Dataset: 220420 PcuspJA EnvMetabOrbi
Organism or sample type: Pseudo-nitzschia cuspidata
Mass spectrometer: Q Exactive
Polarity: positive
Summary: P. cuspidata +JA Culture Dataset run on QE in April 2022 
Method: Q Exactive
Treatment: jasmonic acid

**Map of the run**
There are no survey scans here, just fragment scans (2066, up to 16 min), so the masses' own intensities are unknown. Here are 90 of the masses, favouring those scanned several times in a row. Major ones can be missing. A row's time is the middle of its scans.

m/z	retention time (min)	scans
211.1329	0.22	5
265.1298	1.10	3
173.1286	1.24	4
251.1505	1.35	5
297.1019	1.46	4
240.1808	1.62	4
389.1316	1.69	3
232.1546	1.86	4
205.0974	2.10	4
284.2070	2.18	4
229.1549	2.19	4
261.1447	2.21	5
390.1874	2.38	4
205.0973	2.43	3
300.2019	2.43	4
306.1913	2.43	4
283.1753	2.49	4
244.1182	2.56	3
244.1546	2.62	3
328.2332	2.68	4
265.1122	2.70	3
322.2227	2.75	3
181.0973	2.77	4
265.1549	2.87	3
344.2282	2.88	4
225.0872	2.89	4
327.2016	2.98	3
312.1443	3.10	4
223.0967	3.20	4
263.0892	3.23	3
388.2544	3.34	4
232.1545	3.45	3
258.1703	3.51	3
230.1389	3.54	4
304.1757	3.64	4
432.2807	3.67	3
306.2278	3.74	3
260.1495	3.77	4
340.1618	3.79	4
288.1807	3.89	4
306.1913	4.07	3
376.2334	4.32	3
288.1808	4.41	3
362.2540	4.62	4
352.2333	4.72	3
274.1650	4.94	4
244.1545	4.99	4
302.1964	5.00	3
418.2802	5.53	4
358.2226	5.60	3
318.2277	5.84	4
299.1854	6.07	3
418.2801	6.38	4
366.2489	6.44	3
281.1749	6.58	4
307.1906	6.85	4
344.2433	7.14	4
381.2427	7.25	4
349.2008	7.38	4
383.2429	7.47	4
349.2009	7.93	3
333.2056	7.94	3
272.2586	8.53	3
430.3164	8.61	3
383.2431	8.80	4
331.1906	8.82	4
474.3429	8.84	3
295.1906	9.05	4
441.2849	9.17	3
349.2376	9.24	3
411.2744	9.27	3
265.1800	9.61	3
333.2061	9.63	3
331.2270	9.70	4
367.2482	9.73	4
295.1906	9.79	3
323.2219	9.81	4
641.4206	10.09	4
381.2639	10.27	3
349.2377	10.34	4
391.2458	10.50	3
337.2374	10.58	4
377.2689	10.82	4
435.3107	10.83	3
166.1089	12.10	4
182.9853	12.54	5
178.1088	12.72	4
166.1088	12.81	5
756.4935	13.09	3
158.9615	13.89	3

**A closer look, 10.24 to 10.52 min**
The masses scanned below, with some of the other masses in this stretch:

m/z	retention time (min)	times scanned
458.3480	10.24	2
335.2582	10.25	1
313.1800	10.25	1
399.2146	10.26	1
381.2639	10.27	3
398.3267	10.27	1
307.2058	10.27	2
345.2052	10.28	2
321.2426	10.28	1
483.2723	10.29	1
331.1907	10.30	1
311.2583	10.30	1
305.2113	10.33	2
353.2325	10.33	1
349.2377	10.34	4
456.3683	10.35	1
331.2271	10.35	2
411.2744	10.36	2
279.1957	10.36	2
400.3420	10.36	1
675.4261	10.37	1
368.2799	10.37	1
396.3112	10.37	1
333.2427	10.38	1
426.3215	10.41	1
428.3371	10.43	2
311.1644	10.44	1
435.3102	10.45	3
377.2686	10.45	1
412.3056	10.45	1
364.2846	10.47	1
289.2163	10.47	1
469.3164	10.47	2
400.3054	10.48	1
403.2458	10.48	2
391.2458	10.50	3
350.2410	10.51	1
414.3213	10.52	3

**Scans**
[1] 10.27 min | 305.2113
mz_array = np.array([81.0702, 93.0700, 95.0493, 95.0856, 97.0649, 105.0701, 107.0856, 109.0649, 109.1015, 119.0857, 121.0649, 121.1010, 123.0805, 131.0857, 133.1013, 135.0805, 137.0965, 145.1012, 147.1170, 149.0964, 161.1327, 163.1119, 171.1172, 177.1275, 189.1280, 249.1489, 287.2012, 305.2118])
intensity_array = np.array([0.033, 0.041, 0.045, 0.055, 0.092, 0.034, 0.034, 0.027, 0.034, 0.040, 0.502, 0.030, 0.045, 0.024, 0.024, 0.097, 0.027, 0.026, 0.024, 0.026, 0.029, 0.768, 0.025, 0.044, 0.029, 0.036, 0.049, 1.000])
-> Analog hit: FA 18:3;O | [M+H-H2O]+ | delta +27.9949 | +CO. Ion formula C19H29O3+. The formula is firmer than the structure.
Annotated peaks: 81.0702: C6H9+ | 93.0700: C7H9+ | 95.0493: C6H7O+ | 95.0856: C7H11+ | 97.0649: C6H9O+ | 105.0701: C8H9+ | 107.0856: C8H11+ | 109.0649: C7H9O+ | 109.1015: C8H13+ | 119.0857: C9H11+ | 121.0649: C8H9O+ | 131.0857: C10H11+ | 135.0805: C9H11O+ | 145.1012: C11H13+ | 147.1170: C11H15+ | 149.0964: C10H13O+ | 161.1327: C12H17+ | 163.1119: C11H15O+ | 171.1172: C13H15+ | 177.1275: C12H17O+ | 189.1280: C13H17O+ | 249.1489: C15H21O3+ loss of C4H8 | 305.2118: C19H29O3+ precursor

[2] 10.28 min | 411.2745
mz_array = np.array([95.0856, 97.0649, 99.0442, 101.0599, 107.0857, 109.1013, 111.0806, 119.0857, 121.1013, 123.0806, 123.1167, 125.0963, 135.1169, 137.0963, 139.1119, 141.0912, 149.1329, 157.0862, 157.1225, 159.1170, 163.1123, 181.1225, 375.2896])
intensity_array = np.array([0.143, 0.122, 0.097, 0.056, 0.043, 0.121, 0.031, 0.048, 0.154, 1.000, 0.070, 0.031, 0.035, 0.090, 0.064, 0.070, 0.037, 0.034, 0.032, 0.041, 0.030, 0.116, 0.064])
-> Tentative composition C23H39O6+.
Annotated peaks: 95.0856: C7H11+ | 97.0649: C6H9O+ | 99.0442: C5H7O2+ | 101.0599: C5H9O2+ | 107.0857: C8H11+ | 109.1013: C8H13+ | 119.0857: C9H11+ | 123.1167: C9H15+ | 139.1119: C9H15O+ | 141.0912: C8H13O2+ | 181.1225: C11H17O2+

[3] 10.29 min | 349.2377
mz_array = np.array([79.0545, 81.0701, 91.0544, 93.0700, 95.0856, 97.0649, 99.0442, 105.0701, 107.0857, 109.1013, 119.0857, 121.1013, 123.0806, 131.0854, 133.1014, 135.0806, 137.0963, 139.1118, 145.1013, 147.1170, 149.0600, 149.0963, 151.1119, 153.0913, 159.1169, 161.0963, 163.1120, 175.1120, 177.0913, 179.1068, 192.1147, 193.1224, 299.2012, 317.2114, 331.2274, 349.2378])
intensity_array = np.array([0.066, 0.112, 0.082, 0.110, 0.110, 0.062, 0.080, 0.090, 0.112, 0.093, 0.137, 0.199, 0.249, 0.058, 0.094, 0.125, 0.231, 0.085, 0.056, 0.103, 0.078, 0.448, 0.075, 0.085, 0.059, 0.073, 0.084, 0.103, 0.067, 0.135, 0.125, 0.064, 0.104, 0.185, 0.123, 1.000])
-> Ion formula C21H33O4+; adduct and structure open.
Annotated peaks: 79.0545: C6H7+ | 81.0701: C6H9+ | 91.0544: C7H7+ | 93.0700: C7H9+ | 95.0856: C7H11+ | 97.0649: C6H9O+ | 99.0442: C5H7O2+ | 105.0701: C8H9+ | 107.0857: C8H11+ | 109.1013: C8H13+ | 119.0857: C9H11+ | 131.0854: C10H11+ | 135.0806: C9H11O+ | 139.1118: C9H15O+ | 145.1013: C11H13+ | 147.1170: C11H15+ | 149.0600: C9H9O2+ | 149.0963: C10H13O+ | 151.1119: C10H15O+ | 153.0913: C9H13O2+ | 161.0963: C11H13O+ | 163.1120: C11H15O+ | 175.1120: C12H15O+ | 177.0913: C11H13O2+ | 179.1068: C11H15O2+ | 192.1147: C12H16O2+• | 193.1224: C12H17O2+ | 299.2012: C20H27O2+ | 317.2114: C20H29O3+ loss of CH4O | 331.2274: C21H31O3+ loss of H2O | 349.2378: C21H33O4+ precursor

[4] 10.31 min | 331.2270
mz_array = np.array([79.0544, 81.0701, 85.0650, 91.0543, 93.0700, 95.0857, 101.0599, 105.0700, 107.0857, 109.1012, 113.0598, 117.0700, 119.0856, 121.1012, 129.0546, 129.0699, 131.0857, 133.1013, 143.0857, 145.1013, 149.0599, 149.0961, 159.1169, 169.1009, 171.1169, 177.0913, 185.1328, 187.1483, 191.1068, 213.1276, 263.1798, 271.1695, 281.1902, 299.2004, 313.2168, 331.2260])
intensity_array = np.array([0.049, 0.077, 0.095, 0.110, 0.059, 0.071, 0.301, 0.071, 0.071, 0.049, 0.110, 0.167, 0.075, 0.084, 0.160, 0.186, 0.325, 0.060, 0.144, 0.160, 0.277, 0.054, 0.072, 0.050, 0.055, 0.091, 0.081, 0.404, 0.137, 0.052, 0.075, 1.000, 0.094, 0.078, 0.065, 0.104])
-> Ion formula C21H31O3+; adduct and structure open.
Annotated peaks: 79.0544: C6H7+ | 81.0701: C6H9+ | 85.0650: C5H9O+ | 91.0543: C7H7+ | 93.0700: C7H9+ | 95.0857: C7H11+ | 101.0599: C5H9O2+ | 105.0700: C8H9+ | 107.0857: C8H11+ | 109.1012: C8H13+ | 113.0598: C6H9O2+ | 117.0700: C9H9+ | 119.0856: C9H11+ | 129.0546: C6H9O3+ | 129.0699: C10H9+ | 131.0857: C10H11+ | 143.0857: C11H11+ | 145.1013: C11H13+ | 149.0599: C9H9O2+ | 149.0961: C10H13O+ | 169.1009: C13H13+ | 171.1169: C13H15+ | 177.0913: C11H13O2+ | 185.1328: C14H17+ | 187.1483: C14H19+ | 191.1068: C12H15O2+ | 213.1276: C15H17O+ | 263.1798: C20H23+ | 271.1695: C18H23O2+ loss of C3H8O | 281.1902: C20H25O+ | 299.2004: C20H27O2+ loss of CH4O | 313.2168: C21H29O2+ loss of H2O | 331.2260: C21H31O3+ precursor

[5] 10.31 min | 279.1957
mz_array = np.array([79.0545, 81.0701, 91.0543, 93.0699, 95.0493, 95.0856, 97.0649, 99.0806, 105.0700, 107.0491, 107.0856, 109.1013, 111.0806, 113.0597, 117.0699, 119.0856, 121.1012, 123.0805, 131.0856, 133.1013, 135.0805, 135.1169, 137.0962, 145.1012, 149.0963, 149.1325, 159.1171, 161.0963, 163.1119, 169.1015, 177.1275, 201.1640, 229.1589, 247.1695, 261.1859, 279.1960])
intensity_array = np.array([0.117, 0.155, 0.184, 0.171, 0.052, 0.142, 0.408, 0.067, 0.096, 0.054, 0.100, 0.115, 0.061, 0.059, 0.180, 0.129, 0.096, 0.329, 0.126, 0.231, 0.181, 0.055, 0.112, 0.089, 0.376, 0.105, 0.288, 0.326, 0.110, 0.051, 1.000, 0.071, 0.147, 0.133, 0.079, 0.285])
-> Ion formula C17H27O3+; adduct and structure open.
Annotated peaks: 79.0545: C6H7+ | 81.0701: C6H9+ | 91.0543: C7H7+ | 93.0699: C7H9+ | 95.0493: C6H7O+ | 95.0856: C7H11+ | 97.0649: C6H9O+ | 99.0806: C6H11O+ | 105.0700: C8H9+ | 107.0491: C7H7O+ | 107.0856: C8H11+ | 109.1013: C8H13+ | 111.0806: C7H11O+ | 113.0597: C6H9O2+ | 117.0699: C9H9+ | 119.0856: C9H11+ | 131.0856: C10H11+ | 135.0805: C9H11O+ | 135.1169: C10H15+ | 145.1012: C11H13+ | 149.0963: C10H13O+ | 149.1325: C11H17+ | 161.0963: C11H13O+ | 163.1119: C11H15O+ | 177.1275: C12H17O+ | 201.1640: C15H21+ loss of C2H6O3 | 229.1589: C16H21O+ | 247.1695: C16H23O2+ loss of CH4O | 261.1859: C17H25O2+ loss of H2O | 279.1960: C17H27O3+ precursor

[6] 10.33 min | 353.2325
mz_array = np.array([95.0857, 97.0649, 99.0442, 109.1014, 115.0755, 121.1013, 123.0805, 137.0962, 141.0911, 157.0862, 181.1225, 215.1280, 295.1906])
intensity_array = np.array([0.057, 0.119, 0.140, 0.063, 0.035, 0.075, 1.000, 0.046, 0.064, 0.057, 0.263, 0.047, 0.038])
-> C20H33O5+; most likely C20H32O5 as [M+H]+. No structure assigned.
Annotated peaks: 95.0857: C7H11+ | 97.0649: C6H9O+ | 99.0442: C5H7O2+ | 109.1014: C8H13+ | 141.0911: C8H13O2+ | 157.0862: C8H13O3+ | 181.1225: C11H17O2+ | 215.1280: C11H19O4+

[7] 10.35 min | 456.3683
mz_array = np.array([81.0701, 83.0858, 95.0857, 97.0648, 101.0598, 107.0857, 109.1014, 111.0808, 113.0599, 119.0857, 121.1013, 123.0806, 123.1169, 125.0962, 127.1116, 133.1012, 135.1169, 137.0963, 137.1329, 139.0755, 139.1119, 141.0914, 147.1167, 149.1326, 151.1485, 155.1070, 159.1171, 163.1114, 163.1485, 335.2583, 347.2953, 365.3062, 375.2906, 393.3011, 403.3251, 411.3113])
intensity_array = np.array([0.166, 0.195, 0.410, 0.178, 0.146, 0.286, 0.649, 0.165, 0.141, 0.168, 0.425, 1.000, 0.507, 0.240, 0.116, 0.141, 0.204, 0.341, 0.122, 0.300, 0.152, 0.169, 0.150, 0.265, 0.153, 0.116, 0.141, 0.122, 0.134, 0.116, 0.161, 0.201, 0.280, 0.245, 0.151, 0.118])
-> Ion formula C26H50NO5+; adduct and structure open.
Annotated peaks: 81.0701: C6H9+ | 83.0858: C6H11+ | 95.0857: C7H11+ | 97.0648: C6H9O+ | 101.0598: C5H9O2+ | 107.0857: C8H11+ | 109.1014: C8H13+ | 111.0808: C7H11O+ | 113.0599: C6H9O2+ | 119.0857: C9H11+ | 123.1169: C9H15+ | 125.0962: C8H13O+ | 127.1116: C8H15O+ | 135.1169: C10H15+ | 137.1329: C10H17+ | 139.0755: C8H11O2+ | 139.1119: C9H15O+ | 141.0914: C8H13O2+ | 147.1167: C11H15+ | 149.1326: C11H17+ | 151.1485: C11H19+ | 155.1070: C9H15O2+ | 163.1114: C11H15O+ | 163.1485: C12H19+ | 347.2953: C23H39O2+ | 365.3062: C23H41O3+ loss of C3H9NO2 | 375.2906: C24H39O3+ | 393.3011: C24H41O4+ | 411.3113: C24H43O5+ loss of C2H7N

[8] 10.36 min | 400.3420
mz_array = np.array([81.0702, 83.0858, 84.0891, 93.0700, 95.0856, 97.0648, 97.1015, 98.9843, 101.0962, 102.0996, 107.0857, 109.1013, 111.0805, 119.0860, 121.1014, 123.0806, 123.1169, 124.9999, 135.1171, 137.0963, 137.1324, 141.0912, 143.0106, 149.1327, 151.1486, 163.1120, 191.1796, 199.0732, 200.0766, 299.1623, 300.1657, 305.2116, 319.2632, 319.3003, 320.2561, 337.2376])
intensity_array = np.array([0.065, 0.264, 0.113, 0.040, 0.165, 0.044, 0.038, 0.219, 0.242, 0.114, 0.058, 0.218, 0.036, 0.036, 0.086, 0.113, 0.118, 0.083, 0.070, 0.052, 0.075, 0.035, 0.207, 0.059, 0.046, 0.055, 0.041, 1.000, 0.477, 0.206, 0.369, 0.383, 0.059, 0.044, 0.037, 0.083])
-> Small ions: 163.1120 C11H15O+, 149.1327 C11H17+, 137.1324 C10H17+, 135.1171 C10H15+, 123.1169 C9H15+, 109.1013 C8H13+, 107.0857 C8H11+, 101.0962 C6H13O+, 95.0856 C7H11+, 83.0858 C6H11+, 81.0702 C6H9+.

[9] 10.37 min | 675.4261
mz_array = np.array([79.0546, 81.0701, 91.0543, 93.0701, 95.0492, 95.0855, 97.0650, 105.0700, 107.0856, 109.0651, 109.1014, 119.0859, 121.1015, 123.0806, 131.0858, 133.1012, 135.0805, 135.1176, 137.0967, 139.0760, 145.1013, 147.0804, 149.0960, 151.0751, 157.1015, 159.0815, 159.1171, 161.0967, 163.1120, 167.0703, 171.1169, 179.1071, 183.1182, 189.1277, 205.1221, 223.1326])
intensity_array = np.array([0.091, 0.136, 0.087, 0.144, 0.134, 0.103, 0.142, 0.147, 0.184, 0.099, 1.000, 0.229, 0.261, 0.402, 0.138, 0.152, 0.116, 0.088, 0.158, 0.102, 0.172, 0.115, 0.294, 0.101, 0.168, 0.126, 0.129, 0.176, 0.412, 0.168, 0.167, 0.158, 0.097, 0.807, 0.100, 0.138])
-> Tentative composition C42H59O7+.
Annotated peaks: 79.0546: C6H7+ | 81.0701: C6H9+ | 91.0543: C7H7+ | 93.0701: C7H9+ | 95.0492: C6H7O+ | 95.0855: C7H11+ | 97.0650: C6H9O+ | 105.0700: C8H9+ | 107.0856: C8H11+ | 109.0651: C7H9O+ | 109.1014: C8H13+ | 119.0859: C9H11+ | 131.0858: C10H11+ | 135.0805: C9H11O+ | 135.1176: C10H15+ | 139.0760: C8H11O2+ | 145.1013: C11H13+ | 147.0804: C10H11O+ | 149.0960: C10H13O+ | 151.0751: C9H11O2+ | 157.1015: C12H13+ | 159.0815: C11H11O+ | 161.0967: C11H13O+ | 163.1120: C11H15O+ | 167.0703: C9H11O3+ | 171.1169: C13H15+ | 179.1071: C11H15O2+ | 189.1277: C13H17O+ | 205.1221: C13H17O2+ | 223.1326: C13H19O3+

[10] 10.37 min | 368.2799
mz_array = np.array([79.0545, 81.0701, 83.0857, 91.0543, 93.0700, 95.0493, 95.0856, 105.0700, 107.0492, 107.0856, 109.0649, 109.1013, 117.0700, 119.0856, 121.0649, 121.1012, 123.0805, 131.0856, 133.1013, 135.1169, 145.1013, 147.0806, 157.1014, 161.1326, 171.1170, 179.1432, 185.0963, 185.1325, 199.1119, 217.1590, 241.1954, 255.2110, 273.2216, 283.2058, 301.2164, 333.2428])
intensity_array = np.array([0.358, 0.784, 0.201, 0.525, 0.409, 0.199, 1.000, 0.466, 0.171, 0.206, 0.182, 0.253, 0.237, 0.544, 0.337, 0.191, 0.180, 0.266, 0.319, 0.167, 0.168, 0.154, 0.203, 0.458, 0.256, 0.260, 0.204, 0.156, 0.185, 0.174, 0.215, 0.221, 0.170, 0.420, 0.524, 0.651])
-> Ion formula C21H38NO4+; adduct and structure open.
Annotated peaks: 79.0545: C6H7+ | 81.0701: C6H9+ | 83.0857: C6H11+ | 91.0543: C7H7+ | 93.0700: C7H9+ | 95.0493: C6H7O+ | 95.0856: C7H11+ | 105.0700: C8H9+ | 107.0492: C7H7O+ | 107.0856: C8H11+ | 109.0649: C7H9O+ | 109.1013: C8H13+ | 117.0700: C9H9+ | 119.0856: C9H11+ | 121.0649: C8H9O+ | 131.0856: C10H11+ | 135.1169: C10H15+ | 145.1013: C11H13+ | 147.0806: C10H11O+ | 157.1014: C12H13+ | 161.1326: C12H17+ | 171.1170: C13H15+ | 179.1432: C12H19O+ | 185.0963: C13H13O+ | 185.1325: C14H17+ | 199.1119: C14H15O+ | 241.1954: C18H25+ | 255.2110: C19H27+ | 273.2216: C19H29O+ | 283.2058: C20H27O+ | 301.2164: C20H29O2+ | 333.2428: C21H33O3+ loss of H2O + NH3

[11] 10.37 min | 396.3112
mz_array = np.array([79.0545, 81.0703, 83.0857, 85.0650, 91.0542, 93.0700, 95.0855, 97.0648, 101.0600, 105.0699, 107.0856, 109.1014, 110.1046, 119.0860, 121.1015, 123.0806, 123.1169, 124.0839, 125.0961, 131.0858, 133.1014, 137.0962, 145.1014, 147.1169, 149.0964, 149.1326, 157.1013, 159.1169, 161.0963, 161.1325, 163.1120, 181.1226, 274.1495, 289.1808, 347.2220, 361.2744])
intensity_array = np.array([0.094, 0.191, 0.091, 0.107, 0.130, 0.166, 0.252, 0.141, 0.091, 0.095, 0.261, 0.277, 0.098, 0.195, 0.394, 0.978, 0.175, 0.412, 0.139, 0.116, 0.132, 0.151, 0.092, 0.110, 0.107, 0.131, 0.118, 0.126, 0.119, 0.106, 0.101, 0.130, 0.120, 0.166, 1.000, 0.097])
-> C23H42NO4+; most likely C23H38O4 as [M+NH4]+. No structure assigned.
Annotated peaks: 79.0545: C6H7+ | 81.0703: C6H9+ | 83.0857: C6H11+ | 85.0650: C5H9O+ | 91.0542: C7H7+ | 93.0700: C7H9+ | 95.0855: C7H11+ | 97.0648: C6H9O+ | 101.0600: C5H9O2+ | 105.0699: C8H9+ | 107.0856: C8H11+ | 109.1014: C8H13+ | 119.0860: C9H11+ | 123.1169: C9H15+ | 125.0961: C8H13O+ | 131.0858: C10H11+ | 145.1014: C11H13+ | 147.1169: C11H15+ | 149.0964: C10H13O+ | 149.1326: C11H17+ | 157.1013: C12H13+ | 161.0963: C11H13O+ | 161.1325: C12H17+ | 163.1120: C11H15O+ | 181.1226: C11H17O2+ | 361.2744: C23H37O3+ loss of H2O + NH3

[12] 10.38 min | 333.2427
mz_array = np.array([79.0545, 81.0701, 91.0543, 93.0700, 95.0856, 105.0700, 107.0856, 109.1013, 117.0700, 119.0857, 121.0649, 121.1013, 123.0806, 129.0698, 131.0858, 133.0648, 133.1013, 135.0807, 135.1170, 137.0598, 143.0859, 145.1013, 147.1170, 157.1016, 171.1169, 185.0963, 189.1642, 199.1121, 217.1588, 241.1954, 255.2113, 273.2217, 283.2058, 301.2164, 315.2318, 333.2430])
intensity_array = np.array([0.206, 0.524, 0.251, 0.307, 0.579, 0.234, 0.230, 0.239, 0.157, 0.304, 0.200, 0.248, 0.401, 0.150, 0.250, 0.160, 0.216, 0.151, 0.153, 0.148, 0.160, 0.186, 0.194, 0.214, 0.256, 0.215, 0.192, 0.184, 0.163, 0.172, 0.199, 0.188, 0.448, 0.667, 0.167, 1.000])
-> Ion formula C21H33O3+; adduct and structure open.
Annotated peaks: 79.0545: C6H7+ | 81.0701: C6H9+ | 91.0543: C7H7+ | 93.0700: C7H9+ | 95.0856: C7H11+ | 105.0700: C8H9+ | 107.0856: C8H11+ | 109.1013: C8H13+ | 117.0700: C9H9+ | 119.0857: C9H11+ | 121.0649: C8H9O+ | 129.0698: C10H9+ | 131.0858: C10H11+ | 133.0648: C9H9O+ | 135.0807: C9H11O+ | 135.1170: C10H15+ | 137.0598: C8H9O2+ | 143.0859: C11H11+ | 145.1013: C11H13+ | 147.1170: C11H15+ | 157.1016: C12H13+ | 171.1169: C13H15+ | 189.1642: C14H21+ | 217.1588: C15H21O+ | 241.1954: C18H25+ loss of C3H8O3 | 255.2113: C19H27+ loss of C2H6O3 | 273.2217: C19H29O+ loss of C2H4O2 | 283.2058: C20H27O+ | 301.2164: C20H29O2+ loss of CH4O | 315.2318: C21H31O2+ loss of H2O | 333.2430: C21H33O3+ precursor

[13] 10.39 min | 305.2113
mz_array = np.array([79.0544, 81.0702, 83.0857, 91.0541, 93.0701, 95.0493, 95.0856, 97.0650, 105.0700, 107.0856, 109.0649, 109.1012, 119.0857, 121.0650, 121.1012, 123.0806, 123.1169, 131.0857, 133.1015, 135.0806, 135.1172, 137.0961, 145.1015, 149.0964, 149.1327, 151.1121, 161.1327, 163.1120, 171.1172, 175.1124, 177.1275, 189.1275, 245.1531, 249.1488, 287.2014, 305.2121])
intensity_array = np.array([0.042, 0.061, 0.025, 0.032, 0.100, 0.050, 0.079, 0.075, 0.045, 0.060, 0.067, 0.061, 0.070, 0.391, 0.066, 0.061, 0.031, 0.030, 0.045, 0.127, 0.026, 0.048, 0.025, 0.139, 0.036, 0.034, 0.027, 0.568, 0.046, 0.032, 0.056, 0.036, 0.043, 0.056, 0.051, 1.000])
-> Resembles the [M+H-H2O]+ spectrum of FA 18:3;O (m/z 277.2162); the precursor differs by +CO. That gives C19H29O3+. Treat the relationship as a lead only.
Annotated peaks: 79.0544: C6H7+ | 81.0702: C6H9+ | 83.0857: C6H11+ | 91.0541: C7H7+ | 93.0701: C7H9+ | 95.0493: C6H7O+ | 95.0856: C7H11+ | 97.0650: C6H9O+ | 105.0700: C8H9+ | 107.0856: C8H11+ | 109.0649: C7H9O+ | 109.1012: C8H13+ | 119.0857: C9H11+ | 121.0650: C8H9O+ | 123.1169: C9H15+ | 131.0857: C10H11+ | 135.0806: C9H11O+ | 135.1172: C10H15+ | 145.1015: C11H13+ | 149.0964: C10H13O+ | 149.1327: C11H17+ | 151.1121: C10H15O+ | 161.1327: C12H17+ | 163.1120: C11H15O+ | 171.1172: C13H15+ | 175.1124: C12H15O+ | 177.1275: C12H17O+ | 189.1275: C13H17O+ | 249.1488: C15H21O3+ loss of C4H8 | 287.2014: C19H27O2+ loss of H2O | 305.2121: C19H29O3+ precursor

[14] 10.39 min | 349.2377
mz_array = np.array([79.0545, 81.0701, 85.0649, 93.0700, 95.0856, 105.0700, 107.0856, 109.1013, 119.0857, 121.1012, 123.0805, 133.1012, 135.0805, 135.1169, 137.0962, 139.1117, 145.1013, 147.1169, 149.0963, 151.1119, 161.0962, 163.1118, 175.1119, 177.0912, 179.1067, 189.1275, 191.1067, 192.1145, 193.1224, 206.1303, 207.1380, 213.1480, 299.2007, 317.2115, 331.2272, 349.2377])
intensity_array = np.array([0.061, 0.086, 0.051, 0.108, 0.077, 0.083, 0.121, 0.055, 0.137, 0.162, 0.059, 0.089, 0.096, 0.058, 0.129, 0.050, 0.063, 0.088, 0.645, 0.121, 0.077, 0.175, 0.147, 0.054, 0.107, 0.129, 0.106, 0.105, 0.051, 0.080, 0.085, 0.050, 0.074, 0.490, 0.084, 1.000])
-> Ion formula C21H33O4+; adduct and structure open.
Annotated peaks: 79.0545: C6H7+ | 81.0701: C6H9+ | 85.0649: C5H9O+ | 93.0700: C7H9+ | 95.0856: C7H11+ | 105.0700: C8H9+ | 107.0856: C8H11+ | 109.1013: C8H13+ | 119.0857: C9H11+ | 135.0805: C9H11O+ | 135.1169: C10H15+ | 139.1117: C9H15O+ | 145.1013: C11H13+ | 147.1169: C11H15+ | 149.0963: C10H13O+ | 151.1119: C10H15O+ | 161.0962: C11H13O+ | 163.1118: C11H15O+ | 175.1119: C12H15O+ | 177.0912: C11H13O2+ | 179.1067: C11H15O2+ | 189.1275: C13H17O+ | 191.1067: C12H15O2+ | 192.1145: C12H16O2+• | 193.1224: C12H17O2+ | 206.1303: C13H18O2+• | 207.1380: C13H19O2+ | 213.1480: C12H21O3+ | 299.2007: C20H27O2+ | 317.2115: C20H29O3+ loss of CH4O | 331.2272: C21H31O3+ loss of H2O | 349.2377: C21H33O4+ precursor

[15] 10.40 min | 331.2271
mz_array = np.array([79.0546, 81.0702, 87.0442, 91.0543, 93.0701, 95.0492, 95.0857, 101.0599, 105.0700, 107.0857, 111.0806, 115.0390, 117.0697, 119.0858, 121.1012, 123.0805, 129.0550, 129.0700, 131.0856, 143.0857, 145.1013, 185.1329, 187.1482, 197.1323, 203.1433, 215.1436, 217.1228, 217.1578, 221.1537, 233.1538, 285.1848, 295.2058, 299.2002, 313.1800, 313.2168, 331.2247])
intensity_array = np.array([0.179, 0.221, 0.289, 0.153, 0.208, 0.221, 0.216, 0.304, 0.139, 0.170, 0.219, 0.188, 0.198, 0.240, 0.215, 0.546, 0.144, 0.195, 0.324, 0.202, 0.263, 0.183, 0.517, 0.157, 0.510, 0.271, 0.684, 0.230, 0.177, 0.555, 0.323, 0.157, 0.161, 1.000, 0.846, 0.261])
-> Tentative composition C21H31O3+.
Annotated peaks: 79.0546: C6H7+ | 81.0702: C6H9+ | 87.0442: C4H7O2+ | 91.0543: C7H7+ | 93.0701: C7H9+ | 95.0492: C6H7O+ | 95.0857: C7H11+ | 101.0599: C5H9O2+ | 105.0700: C8H9+ | 107.0857: C8H11+ | 111.0806: C7H11O+ | 115.0390: C5H7O3+ | 117.0697: C9H9+ | 119.0858: C9H11+ | 129.0550: C6H9O3+ | 129.0700: C10H9+ | 131.0856: C10H11+ | 143.0857: C11H11+ | 145.1013: C11H13+ | 185.1329: C14H17+ | 187.1482: C14H19+ | 197.1323: C15H17+ | 203.1433: C14H19O+ | 215.1436: C15H19O+ | 217.1228: C14H17O2+ | 221.1537: C14H21O2+ | 233.1538: C15H21O2+ loss of C6H10O | 285.1848: C19H25O2+ loss of C2H6O | 295.2058: C21H27O+ loss of 2 H2O | 299.2002: C20H27O2+ loss of CH4O | 313.2168: C21H29O2+ loss of H2O | 331.2247: C21H31O3+ precursor

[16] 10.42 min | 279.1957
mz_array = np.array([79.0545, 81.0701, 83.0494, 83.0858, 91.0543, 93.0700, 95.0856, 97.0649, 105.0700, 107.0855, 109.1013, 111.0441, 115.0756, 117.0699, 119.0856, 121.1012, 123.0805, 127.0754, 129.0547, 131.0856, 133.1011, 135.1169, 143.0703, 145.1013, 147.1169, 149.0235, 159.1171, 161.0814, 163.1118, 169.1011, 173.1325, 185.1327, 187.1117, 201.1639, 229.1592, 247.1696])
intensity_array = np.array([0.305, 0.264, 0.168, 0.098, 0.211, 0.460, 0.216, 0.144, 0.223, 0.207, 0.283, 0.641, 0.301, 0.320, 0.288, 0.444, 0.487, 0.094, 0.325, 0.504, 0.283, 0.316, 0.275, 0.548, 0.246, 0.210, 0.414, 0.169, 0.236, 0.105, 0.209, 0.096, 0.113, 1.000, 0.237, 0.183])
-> Ion formula C17H27O3+; adduct and structure open.
Annotated peaks: 79.0545: C6H7+ | 81.0701: C6H9+ | 83.0494: C5H7O+ | 83.0858: C6H11+ | 91.0543: C7H7+ | 93.0700: C7H9+ | 95.0856: C7H11+ | 97.0649: C6H9O+ | 105.0700: C8H9+ | 107.0855: C8H11+ | 109.1013: C8H13+ | 111.0441: C6H7O2+ | 115.0756: C6H11O2+ | 117.0699: C9H9+ | 119.0856: C9H11+ | 127.0754: C7H11O2+ | 129.0547: C6H9O3+ | 131.0856: C10H11+ | 135.1169: C10H15+ | 143.0703: C7H11O3+ | 145.1013: C11H13+ | 147.1169: C11H15+ | 163.1118: C11H15O+ | 173.1325: C13H17+ | 185.1327: C14H17+ | 201.1639: C15H21+ loss of C2H6O3 | 229.1592: C16H21O+ | 247.1696: C16H23O2+ loss of CH4O

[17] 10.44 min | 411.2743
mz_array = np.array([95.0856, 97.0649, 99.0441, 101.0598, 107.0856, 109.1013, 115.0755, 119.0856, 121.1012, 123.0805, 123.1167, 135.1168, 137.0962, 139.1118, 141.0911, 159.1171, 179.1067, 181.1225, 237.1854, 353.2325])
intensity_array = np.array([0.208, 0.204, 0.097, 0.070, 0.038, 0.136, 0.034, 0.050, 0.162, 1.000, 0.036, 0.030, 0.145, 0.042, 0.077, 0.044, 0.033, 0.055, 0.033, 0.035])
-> Tentative composition C23H39O6+.
Annotated peaks: 95.0856: C7H11+ | 97.0649: C6H9O+ | 99.0441: C5H7O2+ | 101.0598: C5H9O2+ | 109.1013: C8H13+ | 119.0856: C9H11+ | 139.1118: C9H15O+ | 141.0911: C8H13O2+ | 181.1225: C11H17O2+

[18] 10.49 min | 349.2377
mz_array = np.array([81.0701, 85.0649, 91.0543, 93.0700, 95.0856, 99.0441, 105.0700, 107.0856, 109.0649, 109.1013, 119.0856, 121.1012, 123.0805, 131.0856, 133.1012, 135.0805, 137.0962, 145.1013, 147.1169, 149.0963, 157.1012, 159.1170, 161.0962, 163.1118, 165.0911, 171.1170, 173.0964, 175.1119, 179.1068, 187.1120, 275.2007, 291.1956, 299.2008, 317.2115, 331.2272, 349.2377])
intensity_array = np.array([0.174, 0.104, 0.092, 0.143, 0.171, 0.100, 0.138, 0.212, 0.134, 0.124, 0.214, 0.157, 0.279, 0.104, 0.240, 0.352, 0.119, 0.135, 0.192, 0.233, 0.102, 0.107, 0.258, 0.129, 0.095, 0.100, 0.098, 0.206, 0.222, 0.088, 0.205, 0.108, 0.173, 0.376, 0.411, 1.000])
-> Ion formula C21H33O4+; adduct and structure open.
Annotated peaks: 81.0701: C6H9+ | 85.0649: C5H9O+ | 91.0543: C7H7+ | 93.0700: C7H9+ | 95.0856: C7H11+ | 99.0441: C5H7O2+ | 105.0700: C8H9+ | 107.0856: C8H11+ | 109.0649: C7H9O+ | 109.1013: C8H13+ | 119.0856: C9H11+ | 131.0856: C10H11+ | 135.0805: C9H11O+ | 145.1013: C11H13+ | 147.1169: C11H15+ | 149.0963: C10H13O+ | 157.1012: C12H13+ | 161.0962: C11H13O+ | 163.1118: C11H15O+ | 165.0911: C10H13O2+ | 171.1170: C13H15+ | 173.0964: C12H13O+ | 175.1119: C12H15O+ | 179.1068: C11H15O2+ | 187.1120: C13H15O+ | 275.2007: C18H27O2+ loss of C3H6O2 | 291.1956: C18H27O3+ loss of C3H6O | 299.2008: C20H27O2+ | 317.2115: C20H29O3+ loss of CH4O | 331.2272: C21H31O3+ loss of H2O | 349.2377: C21H33O4+ precursor

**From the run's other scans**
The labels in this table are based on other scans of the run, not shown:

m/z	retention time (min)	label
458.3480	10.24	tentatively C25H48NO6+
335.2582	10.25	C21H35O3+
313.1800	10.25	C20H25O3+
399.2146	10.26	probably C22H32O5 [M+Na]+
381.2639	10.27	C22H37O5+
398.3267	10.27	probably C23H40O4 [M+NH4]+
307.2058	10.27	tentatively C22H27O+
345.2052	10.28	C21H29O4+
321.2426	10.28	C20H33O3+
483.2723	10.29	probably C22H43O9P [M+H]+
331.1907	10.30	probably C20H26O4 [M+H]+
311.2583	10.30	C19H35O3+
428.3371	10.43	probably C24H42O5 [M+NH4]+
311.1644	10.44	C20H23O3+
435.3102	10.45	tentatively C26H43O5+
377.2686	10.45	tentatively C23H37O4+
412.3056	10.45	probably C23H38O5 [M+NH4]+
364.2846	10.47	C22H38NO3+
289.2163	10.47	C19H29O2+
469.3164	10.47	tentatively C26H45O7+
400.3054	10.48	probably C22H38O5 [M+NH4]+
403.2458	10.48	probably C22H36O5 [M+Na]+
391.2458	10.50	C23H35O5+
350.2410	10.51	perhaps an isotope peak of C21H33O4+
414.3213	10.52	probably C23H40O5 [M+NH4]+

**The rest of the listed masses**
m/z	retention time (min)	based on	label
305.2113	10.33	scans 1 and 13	C19H29O3+
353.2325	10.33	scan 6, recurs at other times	probably C20H32O5 [M+H]+ (perhaps background, or a peak's tail)
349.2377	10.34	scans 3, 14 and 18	C21H33O4+
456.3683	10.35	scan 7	C26H50NO5+
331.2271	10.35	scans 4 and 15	C21H31O3+
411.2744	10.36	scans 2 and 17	tentatively C23H39O6+
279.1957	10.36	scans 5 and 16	C17H27O3+
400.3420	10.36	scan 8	unlabelled
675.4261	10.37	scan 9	tentatively C42H59O7+
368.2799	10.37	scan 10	C21H38NO4+
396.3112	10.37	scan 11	probably C23H38O4 [M+NH4]+
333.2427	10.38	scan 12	C21H33O3+
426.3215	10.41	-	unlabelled